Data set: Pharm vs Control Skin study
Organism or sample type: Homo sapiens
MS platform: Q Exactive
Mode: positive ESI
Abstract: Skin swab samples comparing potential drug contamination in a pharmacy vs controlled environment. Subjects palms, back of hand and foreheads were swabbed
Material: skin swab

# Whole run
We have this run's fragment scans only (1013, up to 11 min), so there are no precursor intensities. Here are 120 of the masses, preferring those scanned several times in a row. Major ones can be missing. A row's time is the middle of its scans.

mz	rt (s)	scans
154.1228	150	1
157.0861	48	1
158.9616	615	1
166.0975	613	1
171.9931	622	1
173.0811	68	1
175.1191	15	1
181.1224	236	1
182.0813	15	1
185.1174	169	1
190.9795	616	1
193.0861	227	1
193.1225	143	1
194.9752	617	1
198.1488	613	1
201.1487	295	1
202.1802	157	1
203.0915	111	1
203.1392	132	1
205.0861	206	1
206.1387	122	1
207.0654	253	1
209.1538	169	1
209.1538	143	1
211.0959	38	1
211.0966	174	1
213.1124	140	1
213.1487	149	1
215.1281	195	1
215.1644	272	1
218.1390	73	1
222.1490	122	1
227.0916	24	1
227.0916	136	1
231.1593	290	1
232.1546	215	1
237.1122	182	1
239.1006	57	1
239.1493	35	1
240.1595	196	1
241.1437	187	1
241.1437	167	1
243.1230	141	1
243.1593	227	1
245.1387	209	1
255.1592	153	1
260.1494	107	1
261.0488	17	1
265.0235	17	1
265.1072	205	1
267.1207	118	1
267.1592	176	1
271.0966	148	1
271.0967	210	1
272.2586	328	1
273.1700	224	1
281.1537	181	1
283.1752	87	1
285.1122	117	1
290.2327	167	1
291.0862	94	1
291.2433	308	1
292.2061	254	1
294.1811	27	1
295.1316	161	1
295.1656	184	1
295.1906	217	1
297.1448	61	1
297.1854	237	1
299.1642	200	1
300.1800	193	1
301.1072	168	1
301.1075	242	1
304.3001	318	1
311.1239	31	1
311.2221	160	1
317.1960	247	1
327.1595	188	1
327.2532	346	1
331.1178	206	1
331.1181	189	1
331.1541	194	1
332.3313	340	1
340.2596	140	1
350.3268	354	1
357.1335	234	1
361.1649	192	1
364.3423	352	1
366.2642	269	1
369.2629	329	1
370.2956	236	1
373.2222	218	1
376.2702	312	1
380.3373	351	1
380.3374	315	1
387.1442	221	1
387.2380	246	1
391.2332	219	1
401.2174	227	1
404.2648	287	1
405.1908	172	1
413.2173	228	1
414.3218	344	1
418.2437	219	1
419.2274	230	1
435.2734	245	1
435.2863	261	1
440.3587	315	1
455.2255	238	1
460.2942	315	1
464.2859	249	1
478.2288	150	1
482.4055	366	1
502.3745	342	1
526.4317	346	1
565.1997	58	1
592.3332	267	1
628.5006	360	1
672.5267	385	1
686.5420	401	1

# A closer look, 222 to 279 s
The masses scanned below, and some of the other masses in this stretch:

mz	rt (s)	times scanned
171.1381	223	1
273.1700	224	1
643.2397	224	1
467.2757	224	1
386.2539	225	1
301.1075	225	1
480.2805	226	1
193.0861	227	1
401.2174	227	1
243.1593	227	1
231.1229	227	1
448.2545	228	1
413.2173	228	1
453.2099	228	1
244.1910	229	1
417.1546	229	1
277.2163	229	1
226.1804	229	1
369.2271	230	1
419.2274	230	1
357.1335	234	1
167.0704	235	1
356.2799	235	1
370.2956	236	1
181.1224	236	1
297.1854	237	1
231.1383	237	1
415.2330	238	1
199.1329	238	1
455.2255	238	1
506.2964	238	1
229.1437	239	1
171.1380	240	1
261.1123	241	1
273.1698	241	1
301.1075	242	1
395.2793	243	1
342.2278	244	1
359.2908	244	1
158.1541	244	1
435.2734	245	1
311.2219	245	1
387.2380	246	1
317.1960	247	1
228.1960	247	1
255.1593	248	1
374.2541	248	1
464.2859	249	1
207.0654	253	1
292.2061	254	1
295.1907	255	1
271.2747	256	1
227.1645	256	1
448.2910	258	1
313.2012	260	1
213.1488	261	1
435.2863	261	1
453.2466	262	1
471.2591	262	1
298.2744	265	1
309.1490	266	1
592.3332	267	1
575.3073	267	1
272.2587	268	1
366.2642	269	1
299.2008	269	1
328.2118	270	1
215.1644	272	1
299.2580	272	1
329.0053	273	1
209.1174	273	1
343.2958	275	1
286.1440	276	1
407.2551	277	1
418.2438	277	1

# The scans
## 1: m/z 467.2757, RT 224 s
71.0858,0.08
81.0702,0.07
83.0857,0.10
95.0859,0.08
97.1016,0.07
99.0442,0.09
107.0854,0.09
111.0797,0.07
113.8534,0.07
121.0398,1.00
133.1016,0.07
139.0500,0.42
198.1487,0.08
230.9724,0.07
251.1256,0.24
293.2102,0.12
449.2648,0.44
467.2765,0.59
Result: Losses from the precursor: H2O to 449.2648. Small ions: 139.0500 C6H7N2O2+, 133.1016 C10H13+, 107.0854 C8H11+, 99.0442 C5H7O2+, 97.1016 C7H13+, 95.0859 C7H11+, 83.0857 C6H11+, 81.0702 C6H9+, 71.0858 C5H11+.

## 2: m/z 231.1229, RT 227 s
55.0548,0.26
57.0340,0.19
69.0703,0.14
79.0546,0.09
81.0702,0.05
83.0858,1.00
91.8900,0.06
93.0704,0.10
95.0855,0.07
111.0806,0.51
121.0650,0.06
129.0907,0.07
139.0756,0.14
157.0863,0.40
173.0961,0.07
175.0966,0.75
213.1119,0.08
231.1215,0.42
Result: The ion is C11H19O5+.
Assigned peaks:
55.0548 = C4H7+
57.0340 = C3H5O+
69.0703 = C5H9+
79.0546 = C6H7+
81.0702 = C6H9+
83.0858 = C6H11+
93.0704 = C7H9+
95.0855 = C7H11+
111.0806 = C7H11O+
121.0650 = C8H9O+
129.0907 = C7H13O2+
139.0756 = C8H11O2+ loss of C3H8O3
157.0863 = C8H13O3+ loss of C3H6O2
175.0966 = C8H15O4+ loss of C3H4O
213.1119 = C11H17O4+ loss of H2O
231.1215 = precursor

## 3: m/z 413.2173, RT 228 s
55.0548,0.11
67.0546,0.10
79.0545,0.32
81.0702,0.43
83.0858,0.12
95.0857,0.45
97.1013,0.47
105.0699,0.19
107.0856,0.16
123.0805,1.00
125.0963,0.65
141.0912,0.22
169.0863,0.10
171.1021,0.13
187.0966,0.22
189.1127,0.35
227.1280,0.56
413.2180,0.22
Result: The ion is C21H33O8+. Another ion of the same compound would help confirm this.
Assigned peaks:
55.0548 = C4H7+
67.0546 = C5H7+
79.0545 = C6H7+
81.0702 = C6H9+
83.0858 = C6H11+
95.0857 = C7H11+
97.1013 = C7H13+
105.0699 = C8H9+
107.0856 = C8H11+
123.0805 = C8H11O+
125.0963 = C8H13O+
141.0912 = C8H13O2+
169.0863 = C9H13O3+
171.1021 = C9H15O3+
187.0966 = C9H15O4+
189.1127 = C9H17O4+
227.1280 = C12H19O4+
413.2180 = precursor

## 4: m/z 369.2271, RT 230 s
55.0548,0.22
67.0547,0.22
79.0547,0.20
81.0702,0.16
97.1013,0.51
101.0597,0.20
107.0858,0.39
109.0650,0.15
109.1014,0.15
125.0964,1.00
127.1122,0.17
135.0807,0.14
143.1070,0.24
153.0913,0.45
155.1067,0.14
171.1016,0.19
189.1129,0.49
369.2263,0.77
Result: The ion is C20H33O6+.
Assigned peaks:
55.0548 = C4H7+
67.0547 = C5H7+
79.0547 = C6H7+
81.0702 = C6H9+
97.1013 = C7H13+
101.0597 = C5H9O2+
107.0858 = C8H11+
109.0650 = C7H9O+
109.1014 = C8H13+
125.0964 = C8H13O+
127.1122 = C8H15O+
135.0807 = C9H11O+
143.1070 = C8H15O2+
153.0913 = C9H13O2+
155.1067 = C9H15O2+
171.1016 = C9H15O3+
189.1129 = C9H17O4+
369.2263 = precursor

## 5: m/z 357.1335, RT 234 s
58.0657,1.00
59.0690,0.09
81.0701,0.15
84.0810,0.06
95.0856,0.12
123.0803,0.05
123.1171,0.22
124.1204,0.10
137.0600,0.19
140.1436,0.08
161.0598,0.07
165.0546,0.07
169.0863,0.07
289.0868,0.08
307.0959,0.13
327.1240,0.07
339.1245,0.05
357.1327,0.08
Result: The ion is C20H21O6+. A better scan would help confirm this.

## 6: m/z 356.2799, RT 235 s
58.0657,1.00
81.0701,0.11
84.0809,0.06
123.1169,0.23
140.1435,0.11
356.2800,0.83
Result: The ion is C20H38NO4+.
Assigned peaks:
58.0657 = C3H8N+
81.0701 = C6H9+
84.0809 = C5H10N+
123.1169 = C9H15+
140.1435 = C9H18N+
356.2800 = precursor

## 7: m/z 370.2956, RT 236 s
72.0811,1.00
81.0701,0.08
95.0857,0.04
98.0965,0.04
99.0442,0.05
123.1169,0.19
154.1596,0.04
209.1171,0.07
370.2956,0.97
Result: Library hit: Methyl 1,2,2,6,6-pentamethyl-4-piperidinyl sebacate; C21H39NO4; [M+H]+; COC(=O)CCCCCCCCC(=O)OC1CC(C)(C)N(C)C(C)(C)C1.
Assigned peaks:
72.0811 = C4H10N+
81.0701 = C6H9+
95.0857 = C7H11+
98.0965 = C6H12N+
123.1169 = C9H15+
154.1596 = C10H20N+ from *C1CC(C)(C)N(C)C(C)(C)C1
370.2956 = precursor

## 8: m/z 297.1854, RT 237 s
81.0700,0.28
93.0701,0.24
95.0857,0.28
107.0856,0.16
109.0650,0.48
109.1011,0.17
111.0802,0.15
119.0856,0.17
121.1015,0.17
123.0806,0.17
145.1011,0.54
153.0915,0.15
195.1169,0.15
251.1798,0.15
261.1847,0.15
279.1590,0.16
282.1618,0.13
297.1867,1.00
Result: The ion is C20H25O2+.
Assigned peaks:
81.0700 = C6H9+
93.0701 = C7H9+
95.0857 = C7H11+
107.0856 = C8H11+
109.0650 = C7H9O+
109.1011 = C8H13+
111.0802 = C7H11O+
119.0856 = C9H11+
121.1015 = C9H13+
123.0806 = C8H11O+
145.1011 = C11H13+
153.0915 = C9H13O2+
195.1169 = C15H15+
251.1798 = C19H23+ loss of CH2O2
282.1618 = C19H22O2+•
297.1867 = precursor

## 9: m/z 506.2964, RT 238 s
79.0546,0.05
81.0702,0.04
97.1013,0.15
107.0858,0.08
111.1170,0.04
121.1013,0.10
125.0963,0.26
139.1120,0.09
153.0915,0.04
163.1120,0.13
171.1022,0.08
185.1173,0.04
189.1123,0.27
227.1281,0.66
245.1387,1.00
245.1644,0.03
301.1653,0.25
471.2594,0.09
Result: The ion is C24H44NO10+.
Assigned peaks:
79.0546 = C6H7+
81.0702 = C6H9+
97.1013 = C7H13+
107.0858 = C8H11+
121.1013 = C9H13+
125.0963 = C8H13O+
139.1120 = C9H15O+
163.1120 = C11H15O+
171.1022 = C9H15O3+
185.1173 = C10H17O3+
189.1123 = C9H17O4+
227.1281 = C12H19O4+
245.1387 = C12H21O5+
301.1653 = C15H25O6+
471.2594 = C24H39O9+ loss of H2O + NH3

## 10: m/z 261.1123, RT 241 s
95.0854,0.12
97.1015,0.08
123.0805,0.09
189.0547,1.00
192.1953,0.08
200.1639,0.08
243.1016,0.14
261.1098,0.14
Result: The ion is C15H17O4+.
Assigned peaks:
95.0854 = C7H11+
97.1015 = C7H13+
123.0805 = C8H11O+
189.0547 = C11H9O3+ loss of C4H8O
243.1016 = C15H15O3+ loss of H2O
261.1098 = precursor

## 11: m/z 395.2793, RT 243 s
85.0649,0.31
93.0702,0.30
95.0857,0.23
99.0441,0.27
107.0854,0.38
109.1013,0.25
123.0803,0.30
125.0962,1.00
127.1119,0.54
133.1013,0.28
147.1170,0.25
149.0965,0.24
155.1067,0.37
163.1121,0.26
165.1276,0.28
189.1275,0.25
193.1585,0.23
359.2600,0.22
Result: The ion is C23H39O5+.
Assigned peaks:
85.0649 = C5H9O+
93.0702 = C7H9+
95.0857 = C7H11+
99.0441 = C5H7O2+
107.0854 = C8H11+
109.1013 = C8H13+
123.0803 = C8H11O+
125.0962 = C8H13O+
127.1119 = C8H15O+
133.1013 = C10H13+
147.1170 = C11H15+
149.0965 = C10H13O+
155.1067 = C9H15O2+
163.1121 = C11H15O+
165.1276 = C11H17O+
189.1275 = C13H17O+
193.1585 = C13H21O+

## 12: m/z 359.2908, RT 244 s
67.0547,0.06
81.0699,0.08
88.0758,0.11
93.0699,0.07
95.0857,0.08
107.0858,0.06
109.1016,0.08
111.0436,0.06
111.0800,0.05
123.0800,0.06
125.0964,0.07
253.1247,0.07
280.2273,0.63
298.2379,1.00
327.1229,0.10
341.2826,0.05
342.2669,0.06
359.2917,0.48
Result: C19H39N2O4+; most likely C19H38N2O4 as [M+H]+. No structure assigned.
Assigned peaks:
67.0547 = C5H7+
81.0699 = C6H9+
88.0758 = C4H10NO+
93.0699 = C7H9+
95.0857 = C7H11+
107.0858 = C8H11+
109.1016 = C8H13+
111.0436 = C6H7O2+
111.0800 = C7H11O+
123.0800 = C8H11O+
125.0964 = C8H13O+
280.2273 = C17H30NO2+
298.2379 = C17H32NO3+ loss of C2H7NO
359.2917 = precursor

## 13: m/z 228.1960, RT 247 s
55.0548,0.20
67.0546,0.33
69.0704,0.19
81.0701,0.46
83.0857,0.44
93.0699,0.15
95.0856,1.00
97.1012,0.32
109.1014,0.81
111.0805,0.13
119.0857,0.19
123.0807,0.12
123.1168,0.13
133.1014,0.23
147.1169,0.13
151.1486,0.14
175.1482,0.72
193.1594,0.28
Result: The ion is C13H26NO2+. Class: Fatty Acyls.
Assigned peaks:
55.0548 = C4H7+
67.0546 = C5H7+
69.0704 = C5H9+
81.0701 = C6H9+
83.0857 = C6H11+
93.0699 = C7H9+
95.0856 = C7H11+
97.1012 = C7H13+
109.1014 = C8H13+
111.0805 = C7H11O+
119.0857 = C9H11+
123.0807 = C8H11O+
123.1168 = C9H15+
133.1014 = C10H13+
147.1169 = C11H15+
151.1486 = C11H19+ loss of C2H7NO2
175.1482 = C13H19+ loss of 2 H2O + NH3
193.1594 = C13H21O+ loss of H2O + NH3

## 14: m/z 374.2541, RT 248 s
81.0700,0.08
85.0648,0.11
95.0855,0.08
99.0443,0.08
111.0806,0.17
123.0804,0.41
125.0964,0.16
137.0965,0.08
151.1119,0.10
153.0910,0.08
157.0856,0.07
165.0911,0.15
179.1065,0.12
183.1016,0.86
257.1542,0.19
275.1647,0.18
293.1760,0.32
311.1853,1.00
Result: C19H36NO6+; most likely C19H32O6 as [M+NH4]+. No structure assigned.
Assigned peaks:
81.0700 = C6H9+
85.0648 = C5H9O+
95.0855 = C7H11+
99.0443 = C5H7O2+
111.0806 = C7H11O+
123.0804 = C8H11O+
125.0964 = C8H13O+
137.0965 = C9H13O+
151.1119 = C10H15O+
153.0910 = C9H13O2+
157.0856 = C8H13O3+
165.0911 = C10H13O2+
179.1065 = C11H15O2+
183.1016 = C10H15O3+
257.1542 = C17H21O2+
275.1647 = C17H23O3+
293.1760 = C17H25O4+
311.1853 = C17H27O5+

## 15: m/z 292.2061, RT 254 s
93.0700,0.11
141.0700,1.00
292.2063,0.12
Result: C21H25N, seen as [M+H]+. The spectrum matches Terbinafine, CN(CC=CC#CC(C)(C)C)Cc1cccc2ccccc12 (MSI level 2).
Assigned peaks:
93.0700 = C7H9+
141.0700 = C11H9+ from *Cc1cccc2ccccc12
292.2063 = precursor

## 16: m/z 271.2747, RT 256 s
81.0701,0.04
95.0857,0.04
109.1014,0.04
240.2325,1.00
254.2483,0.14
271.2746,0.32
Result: C16H35N2O+; most likely C16H34N2O as [M+H]+. No structure assigned.
Ranked candidates for C16H34N2O [M+H]+:
N-[3-(methylamino)propyl]dodecanamide, CCCCCCCCCCCC(=O)NCCCNC 0.49
something else 0.51
Assigned peaks:
95.0857 = C7H11+
240.2325 = C15H30NO+ loss of CH5N
254.2483 = C16H32NO+ loss of NH3
271.2746 = precursor

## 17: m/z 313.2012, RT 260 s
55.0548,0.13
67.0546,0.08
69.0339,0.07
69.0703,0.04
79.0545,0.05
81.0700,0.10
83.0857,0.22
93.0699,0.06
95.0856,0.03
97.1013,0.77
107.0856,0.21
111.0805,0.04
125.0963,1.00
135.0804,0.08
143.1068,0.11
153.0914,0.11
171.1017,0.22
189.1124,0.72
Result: Tentative composition C17H29O5+.
Assigned peaks:
55.0548 = C4H7+
67.0546 = C5H7+
69.0339 = C4H5O+
69.0703 = C5H9+
79.0545 = C6H7+
81.0700 = C6H9+
83.0857 = C6H11+
93.0699 = C7H9+
97.1013 = C7H13+
107.0856 = C8H11+
125.0963 = C8H13O+
135.0804 = C9H11O+
143.1068 = C8H15O2+
153.0914 = C9H13O2+
171.1017 = C9H15O3+
189.1124 = C9H17O4+

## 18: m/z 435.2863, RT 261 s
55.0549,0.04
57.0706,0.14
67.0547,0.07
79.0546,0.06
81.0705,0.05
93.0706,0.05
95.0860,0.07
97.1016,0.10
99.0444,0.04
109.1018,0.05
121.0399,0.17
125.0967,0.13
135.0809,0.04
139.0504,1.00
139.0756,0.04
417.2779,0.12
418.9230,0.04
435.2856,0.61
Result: C24H39N2O5+; most likely C24H38N2O5 as [M+H]+. No structure assigned.
Assigned peaks:
55.0549 = C4H7+
57.0706 = C4H9+
67.0547 = C5H7+
79.0546 = C6H7+
81.0705 = C6H9+
93.0706 = C7H9+
95.0860 = C7H11+
97.1016 = C7H13+
99.0444 = C5H7O2+
109.1018 = C8H13+
121.0399 = C6H5N2O+
125.0967 = C8H13O+
135.0809 = C9H11O+
139.0504 = C6H7N2O2+
435.2856 = precursor

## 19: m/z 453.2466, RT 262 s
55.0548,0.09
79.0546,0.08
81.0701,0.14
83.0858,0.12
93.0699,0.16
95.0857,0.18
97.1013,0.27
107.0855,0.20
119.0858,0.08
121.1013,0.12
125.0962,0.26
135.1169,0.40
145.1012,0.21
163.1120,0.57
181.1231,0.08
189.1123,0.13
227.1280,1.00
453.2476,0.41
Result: The ion is C22H38NaO8+. Another ion of the same compound would help confirm this.
Assigned peaks:
55.0548 = C4H7+
79.0546 = C6H7+
81.0701 = C6H9+
83.0858 = C6H11+
93.0699 = C7H9+
95.0857 = C7H11+
97.1013 = C7H13+
107.0855 = C8H11+
119.0858 = C9H11+
121.1013 = C9H13+
125.0962 = C8H13O+
135.1169 = C10H15+
145.1012 = C11H13+
163.1120 = C11H15O+
181.1231 = C11H17O2+
189.1123 = C9H17O4+
227.1280 = C12H19O4+
453.2476 = precursor

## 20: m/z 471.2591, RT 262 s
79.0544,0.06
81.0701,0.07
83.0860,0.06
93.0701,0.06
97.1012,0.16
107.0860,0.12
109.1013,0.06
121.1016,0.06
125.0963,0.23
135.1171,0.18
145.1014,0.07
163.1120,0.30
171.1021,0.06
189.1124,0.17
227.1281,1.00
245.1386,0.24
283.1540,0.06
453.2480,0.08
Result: Tentative composition C24H39O9+.
Assigned peaks:
79.0544 = C6H7+
81.0701 = C6H9+
83.0860 = C6H11+
93.0701 = C7H9+
97.1012 = C7H13+
107.0860 = C8H11+
109.1013 = C8H13+
121.1016 = C9H13+
125.0963 = C8H13O+
135.1171 = C10H15+
145.1014 = C11H13+
163.1120 = C11H15O+
171.1021 = C9H15O3+
189.1124 = C9H17O4+
227.1281 = C12H19O4+
245.1386 = C12H21O5+
283.1540 = C15H23O5+
453.2480 = C24H37O8+ loss of H2O

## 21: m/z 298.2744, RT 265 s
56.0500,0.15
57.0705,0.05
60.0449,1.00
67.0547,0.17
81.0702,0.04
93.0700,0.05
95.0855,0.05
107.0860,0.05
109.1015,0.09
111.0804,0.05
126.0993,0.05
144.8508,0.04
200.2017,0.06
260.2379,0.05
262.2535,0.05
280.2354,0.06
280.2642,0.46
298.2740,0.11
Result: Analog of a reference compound (CCCCCCCCCCCCCCCC(=O)NCC(C)O); mass difference -16.0313, -CH4. Formula C18H35NO2, [M+H]+. The link is tentative.
Assigned peaks:
60.0449 = C2H6NO+
67.0547 = C5H7+
81.0702 = C6H9+
93.0700 = C7H9+
95.0855 = C7H11+
107.0860 = C8H11+
109.1015 = C8H13+
280.2642 = C18H34NO+ loss of H2O
298.2740 = precursor

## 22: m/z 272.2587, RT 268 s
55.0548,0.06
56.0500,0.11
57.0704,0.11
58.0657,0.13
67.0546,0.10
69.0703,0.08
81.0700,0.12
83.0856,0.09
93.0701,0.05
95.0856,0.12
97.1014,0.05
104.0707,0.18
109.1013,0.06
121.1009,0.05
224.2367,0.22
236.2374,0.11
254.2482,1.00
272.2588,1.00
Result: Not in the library, but it fragments like SPB 17:1;O2 offset by -14.0157 = -CH2. Ion C16H34NO2+, neutral C16H33NO2. Reads as one CH2 fewer (demethylated form or lower homolog). The scaffold is a hypothesis.
Assigned peaks:
55.0548 = C4H7+
56.0500 = C3H6N+
57.0704 = C4H9+
67.0546 = C5H7+
69.0703 = C5H9+
81.0700 = C6H9+
83.0856 = C6H11+
93.0701 = C7H9+
95.0856 = C7H11+
97.1014 = C7H13+
109.1013 = C8H13+
121.1009 = C9H13+
224.2367 = C15H30N+ loss of CH4O2
236.2374 = C16H30N+ loss of 2 H2O
254.2482 = C16H32NO+ loss of H2O
272.2588 = precursor

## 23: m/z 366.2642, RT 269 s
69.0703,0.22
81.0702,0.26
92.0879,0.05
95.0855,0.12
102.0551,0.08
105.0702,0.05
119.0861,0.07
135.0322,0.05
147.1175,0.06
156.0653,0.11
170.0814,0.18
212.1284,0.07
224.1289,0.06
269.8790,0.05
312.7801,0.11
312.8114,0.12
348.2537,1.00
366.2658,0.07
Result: C21H36NO4+; most likely C21H35NO4 as [M+H]+. No structure assigned.
Assigned peaks:
69.0703 = C5H9+
81.0702 = C6H9+
95.0855 = C7H11+
102.0551 = C4H8NO2+
105.0702 = C8H9+
119.0861 = C9H11+
147.1175 = C11H15+
156.0653 = C7H10NO3+
170.0814 = C8H12NO3+
212.1284 = C11H18NO3+
224.1289 = C12H18NO3+
348.2537 = C21H34NO3+ loss of H2O
366.2658 = precursor

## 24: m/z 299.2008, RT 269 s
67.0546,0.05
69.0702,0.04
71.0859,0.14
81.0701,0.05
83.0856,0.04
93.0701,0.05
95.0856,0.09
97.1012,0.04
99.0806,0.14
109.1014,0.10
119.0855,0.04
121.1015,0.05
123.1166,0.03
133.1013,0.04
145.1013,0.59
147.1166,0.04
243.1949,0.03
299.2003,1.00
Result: The ion is C20H27O2+.
Assigned peaks:
67.0546 = C5H7+
69.0702 = C5H9+
71.0859 = C5H11+
81.0701 = C6H9+
83.0856 = C6H11+
93.0701 = C7H9+
95.0856 = C7H11+
97.1012 = C7H13+
99.0806 = C6H11O+
109.1014 = C8H13+
119.0855 = C9H11+
121.1015 = C9H13+
123.1166 = C9H15+
133.1013 = C10H13+
145.1013 = C11H13+
147.1166 = C11H15+
299.2003 = precursor

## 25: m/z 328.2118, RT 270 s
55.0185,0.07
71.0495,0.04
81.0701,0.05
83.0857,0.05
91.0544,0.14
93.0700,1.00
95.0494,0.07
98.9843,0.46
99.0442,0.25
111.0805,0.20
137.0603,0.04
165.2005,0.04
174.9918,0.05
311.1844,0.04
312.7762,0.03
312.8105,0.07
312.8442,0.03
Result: C17H30NO5+; most likely C17H26O5 as [M+NH4]+. No structure assigned.
Assigned peaks:
55.0185 = C3H3O+
71.0495 = C4H7O+
81.0701 = C6H9+
83.0857 = C6H11+
91.0544 = C7H7+
93.0700 = C7H9+
95.0494 = C6H7O+
99.0442 = C5H7O2+
111.0805 = C7H11O+
137.0603 = C8H9O2+

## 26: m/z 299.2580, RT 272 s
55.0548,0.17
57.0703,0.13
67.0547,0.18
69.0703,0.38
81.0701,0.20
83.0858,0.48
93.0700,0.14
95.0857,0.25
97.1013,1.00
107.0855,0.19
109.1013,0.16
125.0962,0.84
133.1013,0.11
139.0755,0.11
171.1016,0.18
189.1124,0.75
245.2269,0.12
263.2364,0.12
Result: The ion is C18H35O3+.
Assigned peaks:
55.0548 = C4H7+
57.0703 = C4H9+
67.0547 = C5H7+
69.0703 = C5H9+
81.0701 = C6H9+
83.0858 = C6H11+
93.0700 = C7H9+
95.0857 = C7H11+
97.1013 = C7H13+
107.0855 = C8H11+
109.1013 = C8H13+
125.0962 = C8H13O+
133.1013 = C10H13+
139.0755 = C8H11O2+
171.1016 = C9H15O3+
245.2269 = C18H29+ loss of 3 H2O
263.2364 = C18H31O+ loss of 2 H2O

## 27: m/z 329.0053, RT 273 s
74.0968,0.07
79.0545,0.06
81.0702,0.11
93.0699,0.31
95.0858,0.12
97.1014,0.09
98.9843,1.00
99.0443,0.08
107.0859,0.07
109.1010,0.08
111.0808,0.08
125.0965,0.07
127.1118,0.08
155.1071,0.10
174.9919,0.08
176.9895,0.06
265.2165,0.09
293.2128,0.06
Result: Small ions: 127.1118 C8H15O+, 125.0965 C8H13O+, 111.0808 C7H11O+, 109.1010 C8H13+, 107.0859 C8H11+, 99.0443 C5H7O2+, 97.1014 C7H13+, 95.0858 C7H11+, 93.0699 C7H9+, 81.0702 C6H9+, 79.0545 C6H7+, 74.0968 C4H12N+.

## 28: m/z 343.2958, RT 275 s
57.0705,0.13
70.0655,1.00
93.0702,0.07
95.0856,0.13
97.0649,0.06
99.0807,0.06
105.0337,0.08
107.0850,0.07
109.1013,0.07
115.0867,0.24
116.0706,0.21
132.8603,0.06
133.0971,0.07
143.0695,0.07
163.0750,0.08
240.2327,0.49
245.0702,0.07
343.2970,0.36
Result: Tentative: Ornithine-C14:0 (C19H38N2O3, [M+H]+), CCCCCCCCCCCCCC(=O)NC(CCCN)C(=O)O, or a close isomer. The spectrum does not place double bonds or branches.
Assigned peaks:
57.0705 = C4H9+
70.0655 = C4H8N+
95.0856 = C7H11+
109.1013 = C8H13+
115.0867 = C5H11N2O+
116.0706 = C5H10NO2+
133.0971 = C5H13N2O2+
343.2970 = precursor

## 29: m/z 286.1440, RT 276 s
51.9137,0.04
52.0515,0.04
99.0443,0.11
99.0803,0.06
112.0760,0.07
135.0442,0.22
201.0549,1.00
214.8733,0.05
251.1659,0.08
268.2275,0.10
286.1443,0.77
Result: The ion is C17H20NO3+. Class: Benzodioxoles.
Assigned peaks:
99.0443 = C5H7O2+
99.0803 = C6H11O+
112.0760 = C6H10NO+
135.0442 = C8H7O2+
201.0549 = C12H9O3+ loss of C5H11N
286.1443 = precursor

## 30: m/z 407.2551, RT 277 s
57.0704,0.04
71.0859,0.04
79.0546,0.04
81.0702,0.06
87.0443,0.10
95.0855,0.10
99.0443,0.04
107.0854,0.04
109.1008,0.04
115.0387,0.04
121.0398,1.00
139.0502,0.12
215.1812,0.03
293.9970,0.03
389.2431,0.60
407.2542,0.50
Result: Tentative composition C22H35N2O5+. A better scan would help confirm this.
Ranked candidates for C22H34N2O5 [M+H]+:
O=C(O)CCCCCCCCCCCCCCC(=O)Nc1ncccc1C(=O)O (in silico) 0.11
something else 0.89
Assigned peaks:
57.0704 = C4H9+
81.0702 = C6H9+
87.0443 = C4H7O2+
95.0855 = C7H11+
107.0854 = C8H11+
109.1008 = C8H13+
115.0387 = C5H7O3+
121.0398 = C6H5N2O+
139.0502 = C6H7N2O2+
389.2431 = C22H33N2O4+ loss of H2O
407.2542 = precursor

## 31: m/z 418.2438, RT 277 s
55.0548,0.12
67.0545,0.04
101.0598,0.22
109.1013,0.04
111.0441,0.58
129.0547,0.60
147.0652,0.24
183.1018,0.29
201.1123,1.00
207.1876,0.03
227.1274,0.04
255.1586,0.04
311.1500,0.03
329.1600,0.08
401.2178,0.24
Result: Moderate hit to (AA-BD)2 cylic, O=C1CCCCC(=O)OCCCCOC(=O)CCCCC(=O)OCCCCO1; C20H32O8 as [M+NH4]+. The formula is firmer than the structure.
Assigned peaks:
55.0548 = C4H7+
101.0598 = C5H9O2+
111.0441 = C6H7O2+
129.0547 = C6H9O3+
147.0652 = C6H11O4+
183.1018 = C10H15O3+
201.1123 = C10H17O4+
255.1586 = C14H23O4+
401.2178 = C20H33O8+ loss of NH3

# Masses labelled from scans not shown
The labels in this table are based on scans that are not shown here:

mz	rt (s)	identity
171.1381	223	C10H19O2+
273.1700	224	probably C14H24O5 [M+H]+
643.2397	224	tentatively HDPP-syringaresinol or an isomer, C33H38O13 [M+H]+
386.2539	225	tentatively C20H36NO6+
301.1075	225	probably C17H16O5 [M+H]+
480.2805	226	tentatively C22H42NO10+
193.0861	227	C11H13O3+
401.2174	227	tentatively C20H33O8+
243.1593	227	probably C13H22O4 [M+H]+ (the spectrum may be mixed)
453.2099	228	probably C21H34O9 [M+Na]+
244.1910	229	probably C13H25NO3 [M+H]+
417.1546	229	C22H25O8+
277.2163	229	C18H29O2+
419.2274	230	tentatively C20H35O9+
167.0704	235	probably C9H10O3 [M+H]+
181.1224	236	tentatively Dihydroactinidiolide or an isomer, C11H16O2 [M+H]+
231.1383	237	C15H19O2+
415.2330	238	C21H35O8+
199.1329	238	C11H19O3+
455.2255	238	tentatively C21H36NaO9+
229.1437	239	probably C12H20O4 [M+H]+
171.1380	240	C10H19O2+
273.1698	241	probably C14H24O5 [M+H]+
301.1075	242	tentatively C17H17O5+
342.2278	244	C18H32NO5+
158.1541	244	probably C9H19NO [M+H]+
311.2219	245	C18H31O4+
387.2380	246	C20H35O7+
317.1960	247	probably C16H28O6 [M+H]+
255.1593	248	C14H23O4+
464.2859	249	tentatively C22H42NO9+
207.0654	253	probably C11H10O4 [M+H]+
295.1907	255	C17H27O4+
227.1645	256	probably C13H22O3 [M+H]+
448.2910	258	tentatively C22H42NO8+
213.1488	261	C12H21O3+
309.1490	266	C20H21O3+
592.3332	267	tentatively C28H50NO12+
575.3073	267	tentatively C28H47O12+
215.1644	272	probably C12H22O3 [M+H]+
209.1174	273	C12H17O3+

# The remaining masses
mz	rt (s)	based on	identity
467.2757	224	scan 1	unknown
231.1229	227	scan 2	C11H19O5+
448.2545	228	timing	probably [M+NH4]+ of the molecule that gives 453.2099 (C21H34O9)
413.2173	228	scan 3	probably C21H33O8+
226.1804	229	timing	probably [M+H-H2O]+ of the molecule that gives 244.1910 (C13H25NO3)
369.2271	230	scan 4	C20H33O6+
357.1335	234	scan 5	probably C20H21O6+
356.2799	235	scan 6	C20H38NO4+
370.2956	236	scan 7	putatively Methyl 1,2,2,6,6-pentamethyl-4-piperidinyl sebacate, C21H39NO4 [M+H]+, usually a lab contaminant
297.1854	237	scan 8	C20H25O2+
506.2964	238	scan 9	C24H44NO10+
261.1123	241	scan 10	C15H17O4+
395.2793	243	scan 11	C23H39O5+
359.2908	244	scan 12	probably C19H38N2O4 [M+H]+
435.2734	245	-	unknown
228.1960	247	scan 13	C13H26NO2+
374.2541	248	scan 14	probably C19H32O6 [M+NH4]+
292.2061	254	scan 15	putatively Terbinafine, C21H25N [M+H]+
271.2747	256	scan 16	probably C16H34N2O [M+H]+
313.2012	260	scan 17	tentatively C17H29O5+
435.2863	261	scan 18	probably C24H38N2O5 [M+H]+
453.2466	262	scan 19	probably C22H38NaO8+
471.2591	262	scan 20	tentatively C24H39O9+
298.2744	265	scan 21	probably C18H35NO2 [M+H]+
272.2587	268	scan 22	C16H34NO2+
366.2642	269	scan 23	probably C21H35NO4 [M+H]+
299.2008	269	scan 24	C20H27O2+
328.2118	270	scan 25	probably C17H26O5 [M+NH4]+
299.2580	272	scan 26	C18H35O3+
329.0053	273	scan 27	unknown
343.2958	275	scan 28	tentatively Ornithine-C14:0 or an isomer, C19H38N2O3 [M+H]+
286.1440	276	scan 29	C17H20NO3+
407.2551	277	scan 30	tentatively C22H35N2O5+
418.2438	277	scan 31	tentatively (AA-BD)2 cylic or an isomer, C20H32O8 [M+NH4]+, usually a lab contaminant

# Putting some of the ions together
- At 228 s, 2 masses probably come from one molecule, C21H34O9: 453.2099 [M+Na]+ and 448.2545 [M+NH4]+.
- At 229 s, 2 masses probably come from one molecule, C13H25NO3: 244.1910 [M+H]+ and 226.1804 [M+H-H2O]+.